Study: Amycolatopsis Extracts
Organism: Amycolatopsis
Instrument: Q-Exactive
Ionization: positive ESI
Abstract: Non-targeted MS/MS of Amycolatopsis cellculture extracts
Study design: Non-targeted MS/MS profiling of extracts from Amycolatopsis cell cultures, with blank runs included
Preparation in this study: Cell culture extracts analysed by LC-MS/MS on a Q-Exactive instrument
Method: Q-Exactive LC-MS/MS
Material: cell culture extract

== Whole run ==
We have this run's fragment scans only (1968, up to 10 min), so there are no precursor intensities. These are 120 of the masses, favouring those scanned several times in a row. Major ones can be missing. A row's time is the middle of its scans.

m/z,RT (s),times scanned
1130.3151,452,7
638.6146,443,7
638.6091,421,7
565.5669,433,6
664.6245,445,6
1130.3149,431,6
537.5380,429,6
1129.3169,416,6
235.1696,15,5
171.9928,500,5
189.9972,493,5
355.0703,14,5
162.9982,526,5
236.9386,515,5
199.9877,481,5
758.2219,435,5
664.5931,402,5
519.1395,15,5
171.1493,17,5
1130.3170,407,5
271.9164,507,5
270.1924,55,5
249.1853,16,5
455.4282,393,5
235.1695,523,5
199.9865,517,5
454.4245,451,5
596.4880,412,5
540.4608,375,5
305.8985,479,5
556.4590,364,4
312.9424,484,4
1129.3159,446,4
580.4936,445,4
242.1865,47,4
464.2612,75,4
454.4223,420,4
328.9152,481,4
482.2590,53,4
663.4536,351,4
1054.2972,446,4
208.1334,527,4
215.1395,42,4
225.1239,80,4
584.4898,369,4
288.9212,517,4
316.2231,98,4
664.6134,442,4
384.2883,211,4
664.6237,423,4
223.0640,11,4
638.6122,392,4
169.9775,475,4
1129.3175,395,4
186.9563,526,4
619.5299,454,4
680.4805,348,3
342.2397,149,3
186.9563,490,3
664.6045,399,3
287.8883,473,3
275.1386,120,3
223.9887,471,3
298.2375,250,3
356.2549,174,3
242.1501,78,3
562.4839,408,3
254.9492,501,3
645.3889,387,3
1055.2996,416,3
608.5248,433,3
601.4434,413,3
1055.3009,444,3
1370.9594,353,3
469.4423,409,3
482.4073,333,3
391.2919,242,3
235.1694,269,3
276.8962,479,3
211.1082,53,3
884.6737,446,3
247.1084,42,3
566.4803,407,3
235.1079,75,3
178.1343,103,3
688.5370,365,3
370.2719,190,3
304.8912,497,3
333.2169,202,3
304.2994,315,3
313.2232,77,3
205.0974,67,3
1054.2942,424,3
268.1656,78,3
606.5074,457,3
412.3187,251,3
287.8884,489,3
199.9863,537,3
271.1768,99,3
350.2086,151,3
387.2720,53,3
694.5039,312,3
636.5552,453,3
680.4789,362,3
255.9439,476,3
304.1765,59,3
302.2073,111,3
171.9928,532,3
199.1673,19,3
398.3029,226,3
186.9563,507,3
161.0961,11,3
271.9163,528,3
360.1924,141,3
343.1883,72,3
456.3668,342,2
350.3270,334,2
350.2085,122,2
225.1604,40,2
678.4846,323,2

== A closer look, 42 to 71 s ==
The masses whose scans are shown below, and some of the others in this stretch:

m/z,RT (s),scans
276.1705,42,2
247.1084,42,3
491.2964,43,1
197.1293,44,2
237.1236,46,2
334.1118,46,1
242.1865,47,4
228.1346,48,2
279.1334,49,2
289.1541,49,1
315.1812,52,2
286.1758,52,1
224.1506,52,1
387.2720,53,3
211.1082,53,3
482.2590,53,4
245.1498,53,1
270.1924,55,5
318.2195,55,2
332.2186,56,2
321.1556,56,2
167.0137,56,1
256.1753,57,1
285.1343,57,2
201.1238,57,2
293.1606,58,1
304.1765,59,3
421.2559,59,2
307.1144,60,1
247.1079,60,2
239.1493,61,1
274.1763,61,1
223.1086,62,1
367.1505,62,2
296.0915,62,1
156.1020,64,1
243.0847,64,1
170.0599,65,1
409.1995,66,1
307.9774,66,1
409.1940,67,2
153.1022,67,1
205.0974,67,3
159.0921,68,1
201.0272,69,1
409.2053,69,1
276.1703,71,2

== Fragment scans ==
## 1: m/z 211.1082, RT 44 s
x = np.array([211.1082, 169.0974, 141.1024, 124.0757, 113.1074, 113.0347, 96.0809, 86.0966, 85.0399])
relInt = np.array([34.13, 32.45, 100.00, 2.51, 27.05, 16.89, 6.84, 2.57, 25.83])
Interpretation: The ion is C10H15N2O3+. Class: Carboxylic acids and derivatives.
Peaks:
  85.0399 C3H5N2O+
  96.0809 C6H10N+
  113.0347 C4H5N2O2+
  113.1074 C6H13N2+
  141.1024 C7H13N2O+
  169.0974 C8H13N2O2+
  211.1082 C10H15N2O3+ precursor

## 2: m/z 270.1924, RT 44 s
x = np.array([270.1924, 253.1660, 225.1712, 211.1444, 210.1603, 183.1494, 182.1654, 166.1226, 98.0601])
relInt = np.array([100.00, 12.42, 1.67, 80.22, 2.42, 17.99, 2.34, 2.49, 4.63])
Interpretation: The ion is C12H24N5O2+. Class: Carboxylic acids and derivatives.
Peaks:
  98.0601 C5H8NO+
  183.1494 C10H19N2O+
  211.1444 C11H19N2O2+
  253.1660 C12H21N4O2+
  270.1924 C12H24N5O2+ precursor

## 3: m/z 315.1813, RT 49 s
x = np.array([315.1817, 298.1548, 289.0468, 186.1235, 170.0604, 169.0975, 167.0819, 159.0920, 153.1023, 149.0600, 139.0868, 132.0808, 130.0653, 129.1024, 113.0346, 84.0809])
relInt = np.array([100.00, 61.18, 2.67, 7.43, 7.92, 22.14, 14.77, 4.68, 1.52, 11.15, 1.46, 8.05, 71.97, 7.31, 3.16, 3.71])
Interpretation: C17H23N4O2+; most likely C17H22N4O2 as [M+H]+. No structure assigned.
Peaks:
  84.0809 C5H10N+
  113.0346 C4H5N2O2+
  129.1024 C6H13N2O+
  130.0653 C9H8N+
  132.0808 C9H10N+
  149.0600 C9H9O2+
  159.0920 C10H11N2+
  167.0819 C8H11N2O2+
  169.0975 C8H13N2O2+
  170.0604 C11H8NO+
  186.1235 C8H16N3O2+
  298.1548 C17H20N3O2+
  315.1817 C17H23N4O2+ precursor

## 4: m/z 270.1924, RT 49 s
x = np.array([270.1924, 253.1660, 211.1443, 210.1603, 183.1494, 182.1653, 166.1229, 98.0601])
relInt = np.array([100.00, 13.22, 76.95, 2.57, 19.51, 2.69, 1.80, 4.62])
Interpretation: The ion is C12H24N5O2+. Class: Carboxylic acids and derivatives.
Peaks:
  98.0601 C5H8NO+
  183.1494 C10H19N2O+
  211.1443 C11H19N2O2+
  253.1660 C12H21N4O2+
  270.1924 C12H24N5O2+ precursor

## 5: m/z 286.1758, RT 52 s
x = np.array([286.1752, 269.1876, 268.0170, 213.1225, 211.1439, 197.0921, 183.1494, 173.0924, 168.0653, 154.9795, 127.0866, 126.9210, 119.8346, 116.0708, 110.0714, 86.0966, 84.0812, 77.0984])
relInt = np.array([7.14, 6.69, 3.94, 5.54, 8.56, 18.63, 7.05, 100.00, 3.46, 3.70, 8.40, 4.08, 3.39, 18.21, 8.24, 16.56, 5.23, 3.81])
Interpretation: C13H24N3O4+; most likely C13H23N3O4 as [M+H]+. No structure assigned. Class: Carboxylic acids and derivatives.
Peaks:
  84.0812 C5H10N+
  86.0966 C5H12N+
  110.0714 C5H8N3+
  116.0708 C5H10NO2+
  127.0866 C6H11N2O+
  173.0924 C7H13N2O3+
  183.1494 C10H19N2O+
  197.0921 C9H13N2O3+
  211.1439 C11H19N2O2+
  213.1225 C10H17N2O3+
  286.1752 C13H24N3O4+ precursor

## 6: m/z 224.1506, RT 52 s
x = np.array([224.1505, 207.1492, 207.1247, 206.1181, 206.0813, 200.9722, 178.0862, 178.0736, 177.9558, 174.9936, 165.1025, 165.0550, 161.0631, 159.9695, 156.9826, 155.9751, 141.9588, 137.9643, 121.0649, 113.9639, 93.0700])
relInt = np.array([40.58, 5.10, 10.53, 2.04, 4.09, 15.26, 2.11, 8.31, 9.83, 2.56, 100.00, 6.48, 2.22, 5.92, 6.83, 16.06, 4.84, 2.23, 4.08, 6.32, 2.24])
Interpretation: Reads as inorganic or metal-containing ion. This scan alone may not settle the call.

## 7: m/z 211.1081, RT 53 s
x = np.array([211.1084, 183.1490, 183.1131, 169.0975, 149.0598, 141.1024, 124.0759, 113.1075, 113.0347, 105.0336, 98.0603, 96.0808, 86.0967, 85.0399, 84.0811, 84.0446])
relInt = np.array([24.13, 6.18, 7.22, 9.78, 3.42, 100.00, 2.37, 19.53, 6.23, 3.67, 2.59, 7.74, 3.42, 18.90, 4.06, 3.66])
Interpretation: The ion is C10H15N2O3+. Class: Carboxylic acids and derivatives.
Peaks:
  84.0811 C5H10N+
  85.0399 C3H5N2O+
  96.0808 C6H10N+
  113.0347 C4H5N2O2+
  113.1075 C6H13N2+
  141.1024 C7H13N2O+
  169.0975 C8H13N2O2+
  183.1131 C9H15N2O2+
  211.1084 C10H15N2O3+ precursor

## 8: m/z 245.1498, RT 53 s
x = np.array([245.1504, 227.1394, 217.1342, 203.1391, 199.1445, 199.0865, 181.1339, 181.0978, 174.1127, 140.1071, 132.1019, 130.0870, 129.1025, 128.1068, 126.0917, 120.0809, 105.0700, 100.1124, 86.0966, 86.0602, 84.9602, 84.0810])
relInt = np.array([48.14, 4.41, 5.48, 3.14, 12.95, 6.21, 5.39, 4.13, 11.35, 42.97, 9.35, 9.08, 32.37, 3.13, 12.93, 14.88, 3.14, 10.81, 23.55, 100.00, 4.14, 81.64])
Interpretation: C11H21N2O4+; most likely C11H20N2O4 as [M+H]+. No structure assigned. Class: Carboxylic acids and derivatives.
Peaks:
  84.0810 C5H10N+
  86.0602 C4H8NO+
  86.0966 C5H12N+
  100.1124 C6H14N+
  120.0809 C8H10N+
  126.0917 C7H12NO+
  129.1025 C6H13N2O+
  130.0870 C6H12NO2+
  132.1019 C6H14NO2+
  140.1071 C8H14NO+
  174.1127 C8H16NO3+
  181.0978 C9H13N2O2+
  181.1339 C10H17N2O+
  199.1445 C10H19N2O2+
  227.1394 C11H19N2O3+
  245.1504 C11H21N2O4+ precursor
Chance of each structure for C11H20N2O4 [M+H]+:
  Hydroxyprolyl-Isoleucine, CCC(C)C(NC(=O)C1CC(O)CN1)C(=O)O: 8%
  hydroxyprolyl-l-leucine, CC(C)CC(NC(=O)C1CC(O)CN1)C(=O)O: 7%
  something else: 85%

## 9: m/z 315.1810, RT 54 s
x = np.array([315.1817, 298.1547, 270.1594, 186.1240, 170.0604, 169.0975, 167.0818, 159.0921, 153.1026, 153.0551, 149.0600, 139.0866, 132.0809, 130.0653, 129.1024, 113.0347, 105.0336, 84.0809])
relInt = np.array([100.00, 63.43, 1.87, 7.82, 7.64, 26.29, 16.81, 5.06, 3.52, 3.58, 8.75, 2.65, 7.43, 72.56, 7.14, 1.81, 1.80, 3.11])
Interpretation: C17H23N4O2+; most likely C17H22N4O2 as [M+H]+. No structure assigned.
Peaks:
  84.0809 C5H10N+
  129.1024 C6H13N2O+
  130.0653 C9H8N+
  132.0809 C9H10N+
  149.0600 C9H9O2+
  153.1026 C8H13N2O+
  159.0921 C10H11N2+
  167.0818 C8H11N2O2+
  169.0975 C8H13N2O2+
  170.0604 C11H8NO+
  186.1240 C8H16N3O2+
  298.1547 C17H20N3O2+
  315.1817 C17H23N4O2+ precursor

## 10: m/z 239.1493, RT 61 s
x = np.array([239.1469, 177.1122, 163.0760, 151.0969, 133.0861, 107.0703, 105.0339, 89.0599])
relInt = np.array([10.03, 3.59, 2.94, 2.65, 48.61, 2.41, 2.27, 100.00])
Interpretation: The ion is C10H23O6+. Class: Organooxygen compounds. May be an in-source fragment.
Peaks:
  89.0599 C4H9O2+
  133.0861 C6H13O3+
  239.1469 C10H23O6+ precursor

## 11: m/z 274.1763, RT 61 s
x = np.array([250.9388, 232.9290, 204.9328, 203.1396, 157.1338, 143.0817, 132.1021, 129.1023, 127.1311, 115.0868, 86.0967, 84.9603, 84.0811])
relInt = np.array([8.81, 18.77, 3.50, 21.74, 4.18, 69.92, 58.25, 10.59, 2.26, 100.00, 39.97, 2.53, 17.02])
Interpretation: C12H24N3O4+; most likely C12H23N3O4 as [M+H]+. No structure assigned.
Peaks:
  84.0811 C5H10N+
  86.0967 C5H12N+
  115.0868 C5H11N2O+
  129.1023 C6H13N2O+
  132.1021 C6H14NO2+
  143.0817 C6H11N2O2+
  157.1338 C8H17N2O+
  203.1396 C9H19N2O3+
Chance of each structure for C12H23N3O4 [M+H]+:
  Ala-Ala-Leu, CC(C)CC(NC(=O)C(C)NC(=O)C(C)N)C(=O)O: 19%
  Ala-Ala-Ile, CCC(C)C(NC(=O)C(C)NC(=O)C(C)N)C(=O)O: 14%
  something else: 67%

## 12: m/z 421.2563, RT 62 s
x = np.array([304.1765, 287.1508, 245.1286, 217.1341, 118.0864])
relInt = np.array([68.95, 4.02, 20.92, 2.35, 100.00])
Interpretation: Fragments with one fitting formula: 118.0864 C5H12NO2+.

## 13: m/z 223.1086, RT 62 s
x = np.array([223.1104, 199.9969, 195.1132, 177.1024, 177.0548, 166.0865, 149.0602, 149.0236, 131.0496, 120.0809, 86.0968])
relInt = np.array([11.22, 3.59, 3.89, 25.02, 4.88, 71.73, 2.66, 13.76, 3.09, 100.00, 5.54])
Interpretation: C11H14N2O3, seen as [M+H]+. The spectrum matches Glycyl-L-phenylalanine, NCC(=O)NC(Cc1ccccc1)C(=O)O (MSI level 2). Class: Organic acids and derivatives > Carboxylic acids and derivatives.
Peaks:
  120.0809 C8H10N+ phenylalanine immonium
  131.0496 C9H7O+
  149.0602 C9H9O2+ (*C(Cc1ccccc1)C(=O)O)
  166.0865 C9H12NO2+ (*NC(Cc1ccccc1)C(=O)O)
  177.1024 C10H13N2O+
  223.1104 C11H15N2O3+ precursor

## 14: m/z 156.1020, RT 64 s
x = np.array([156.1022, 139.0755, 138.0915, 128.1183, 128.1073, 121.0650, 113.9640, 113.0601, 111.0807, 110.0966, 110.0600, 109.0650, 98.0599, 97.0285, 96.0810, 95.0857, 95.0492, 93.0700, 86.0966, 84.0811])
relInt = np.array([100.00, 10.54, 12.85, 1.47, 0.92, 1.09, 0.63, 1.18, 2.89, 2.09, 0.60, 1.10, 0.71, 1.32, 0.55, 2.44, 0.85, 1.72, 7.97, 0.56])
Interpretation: C8H14NO2+; most likely C8H13NO2 as [M+H]+. No structure assigned.
Peaks:
  84.0811 C5H10N+
  86.0966 C5H12N+
  93.0700 C7H9+
  95.0492 C6H7O+
  95.0857 C7H11+
  96.0810 C6H10N+
  97.0285 C5H5O2+
  98.0599 C5H8NO+
  109.0650 C7H9O+
  110.0600 C6H8NO+
  110.0966 C7H12N+
  111.0807 C7H11O+
  113.0601 C6H9O2+
  121.0650 C8H9O+
  128.1073 C7H14NO+
  138.0915 C8H12NO+
  139.0755 C8H11O2+
  156.1022 C8H14NO2+ precursor

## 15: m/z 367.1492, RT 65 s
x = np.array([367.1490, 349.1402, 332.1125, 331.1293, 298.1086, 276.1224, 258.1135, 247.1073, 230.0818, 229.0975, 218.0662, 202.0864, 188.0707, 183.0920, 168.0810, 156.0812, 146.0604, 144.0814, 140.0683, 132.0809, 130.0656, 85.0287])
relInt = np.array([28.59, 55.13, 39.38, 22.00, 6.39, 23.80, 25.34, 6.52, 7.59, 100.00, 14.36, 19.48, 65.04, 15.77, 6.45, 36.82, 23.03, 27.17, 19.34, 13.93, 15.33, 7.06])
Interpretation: Likely 1-beta-D-Glucopyranosyl-L-tryptophan, NC(Cc1cn(C2OC(CO)C(O)C(O)C2O)c2ccccc12)C(=O)O or a close isomer (C17H22N2O7, [M+H]+).
Peaks:
  85.0287 C4H5O2+
  130.0656 C9H8N+
  132.0809 C9H10N+
  144.0814 C10H10N+
  146.0604 C9H8NO+
  156.0812 C11H10N+
  168.0810 C12H10N+
  183.0920 C12H11N2+
  188.0707 C11H10NO2+
  202.0864 C12H12NO2+
  218.0662 C8H12NO6+
  229.0975 C13H13N2O2+
  230.0818 C13H12NO3+
  247.1073 C13H15N2O3+
  258.1135 C15H16NO3+
  276.1224 C15H18NO4+
  331.1293 C17H19N2O5+
  332.1125 C17H18NO6+
  349.1402 C17H21N2O6+
  367.1490 C17H23N2O7+ precursor

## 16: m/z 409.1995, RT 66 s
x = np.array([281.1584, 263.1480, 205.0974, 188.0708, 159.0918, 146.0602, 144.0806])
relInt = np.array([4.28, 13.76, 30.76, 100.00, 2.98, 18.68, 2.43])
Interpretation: Tentative formulas, best first: C17H33N2O7S+ 0.16.

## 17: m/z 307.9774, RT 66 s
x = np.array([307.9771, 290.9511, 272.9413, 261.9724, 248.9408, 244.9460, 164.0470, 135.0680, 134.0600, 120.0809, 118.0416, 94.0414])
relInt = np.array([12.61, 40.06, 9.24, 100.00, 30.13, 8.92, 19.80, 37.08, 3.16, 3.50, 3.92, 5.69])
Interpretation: Reads as metal adduct ion.

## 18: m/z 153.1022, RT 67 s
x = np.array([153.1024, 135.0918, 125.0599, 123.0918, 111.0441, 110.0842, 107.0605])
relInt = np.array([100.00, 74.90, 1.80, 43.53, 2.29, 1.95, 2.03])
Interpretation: C8H13N2O+; most likely C8H12N2O as [M+H]+. No structure assigned.
Peaks:
  123.0918 C7H11N2+
  135.0918 C8H11N2+
  153.1024 C8H13N2O+ precursor

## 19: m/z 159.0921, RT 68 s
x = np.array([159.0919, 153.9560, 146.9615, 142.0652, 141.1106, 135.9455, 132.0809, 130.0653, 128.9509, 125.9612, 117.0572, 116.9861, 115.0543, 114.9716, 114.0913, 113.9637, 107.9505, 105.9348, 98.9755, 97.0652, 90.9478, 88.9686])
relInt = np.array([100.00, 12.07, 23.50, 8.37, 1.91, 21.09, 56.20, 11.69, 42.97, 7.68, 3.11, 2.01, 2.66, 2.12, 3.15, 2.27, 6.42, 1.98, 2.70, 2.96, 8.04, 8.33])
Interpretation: The ion is C10H11N2+.

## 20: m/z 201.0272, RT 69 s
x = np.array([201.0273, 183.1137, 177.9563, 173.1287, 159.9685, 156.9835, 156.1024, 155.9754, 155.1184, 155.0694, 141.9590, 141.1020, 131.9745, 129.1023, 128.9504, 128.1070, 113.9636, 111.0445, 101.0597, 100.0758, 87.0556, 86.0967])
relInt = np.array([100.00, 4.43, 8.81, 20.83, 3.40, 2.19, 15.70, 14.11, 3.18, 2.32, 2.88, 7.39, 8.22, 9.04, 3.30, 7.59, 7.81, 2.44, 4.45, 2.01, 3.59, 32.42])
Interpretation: Fragments with one fitting formula: 87.0556 C3H7N2O+.

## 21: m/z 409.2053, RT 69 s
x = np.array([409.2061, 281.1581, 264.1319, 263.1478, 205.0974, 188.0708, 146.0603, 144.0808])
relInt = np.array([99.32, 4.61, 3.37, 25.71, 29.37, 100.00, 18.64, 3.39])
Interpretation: C17H30N4NaO6+; most likely C17H30N4O6 as [M+Na]+. No structure assigned. Another ion of the same compound would help confirm this.
Peaks:
  146.0603 C9H8NO+
  188.0708 C11H10NO2+
  205.0974 C11H13N2O2+
  263.1478 C11H20N4NaO2+
  281.1581 C11H22N4NaO3+
  409.2061 C17H30N4NaO6+ precursor

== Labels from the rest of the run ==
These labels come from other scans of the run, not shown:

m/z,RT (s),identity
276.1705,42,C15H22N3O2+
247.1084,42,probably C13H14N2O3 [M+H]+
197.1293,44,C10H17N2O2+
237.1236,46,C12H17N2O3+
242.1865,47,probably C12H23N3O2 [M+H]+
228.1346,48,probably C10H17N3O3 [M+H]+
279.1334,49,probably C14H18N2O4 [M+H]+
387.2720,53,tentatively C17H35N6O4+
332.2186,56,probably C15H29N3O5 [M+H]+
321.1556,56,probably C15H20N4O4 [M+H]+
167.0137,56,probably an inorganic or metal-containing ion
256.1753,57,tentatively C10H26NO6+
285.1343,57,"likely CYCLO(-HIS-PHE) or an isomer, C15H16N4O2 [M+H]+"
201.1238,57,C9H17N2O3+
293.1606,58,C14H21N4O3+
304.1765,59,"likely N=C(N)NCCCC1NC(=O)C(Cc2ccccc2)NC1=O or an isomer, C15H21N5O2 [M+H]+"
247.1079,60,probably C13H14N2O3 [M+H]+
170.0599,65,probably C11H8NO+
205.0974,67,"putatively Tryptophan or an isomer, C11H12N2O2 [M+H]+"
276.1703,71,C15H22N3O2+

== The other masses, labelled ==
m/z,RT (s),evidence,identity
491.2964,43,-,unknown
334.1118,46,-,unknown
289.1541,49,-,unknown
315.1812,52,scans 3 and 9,probably C17H22N4O2 [M+H]+
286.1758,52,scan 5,probably C13H23N3O4 [M+H]+
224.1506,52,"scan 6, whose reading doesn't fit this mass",unknown
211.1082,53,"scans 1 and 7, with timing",probably [M+H-NH3]+ of the molecule that gives 228.1346 (C10H17N3O3)
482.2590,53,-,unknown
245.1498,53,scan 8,probably C11H20N2O4 [M+H]+
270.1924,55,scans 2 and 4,C12H24N5O2+
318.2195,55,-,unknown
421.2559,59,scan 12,unknown
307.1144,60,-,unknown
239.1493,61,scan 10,C10H23O6+
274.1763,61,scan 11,probably C12H23N3O4 [M+H]+
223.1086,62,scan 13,"putatively Glycyl-L-phenylalanine, C11H14N2O3 [M+H]+"
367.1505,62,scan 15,"likely 1-beta-D-Glucopyranosyl-L-tryptophan or an isomer, C17H22N2O7 [M+H]+"
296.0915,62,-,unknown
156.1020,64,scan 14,probably C8H13NO2 [M+H]+
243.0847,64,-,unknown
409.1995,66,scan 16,unknown
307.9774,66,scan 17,probably a metal adduct ion
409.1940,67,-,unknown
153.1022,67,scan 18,probably C8H12N2O [M+H]+
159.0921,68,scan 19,probably C10H11N2+
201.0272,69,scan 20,unknown
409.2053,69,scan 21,probably C17H30N4O6 [M+Na]+

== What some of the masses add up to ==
- At 48 s, 2 masses probably come from one molecule, C10H17N3O3: 228.1346 [M+H]+ and 211.1082 [M+H-NH3]+.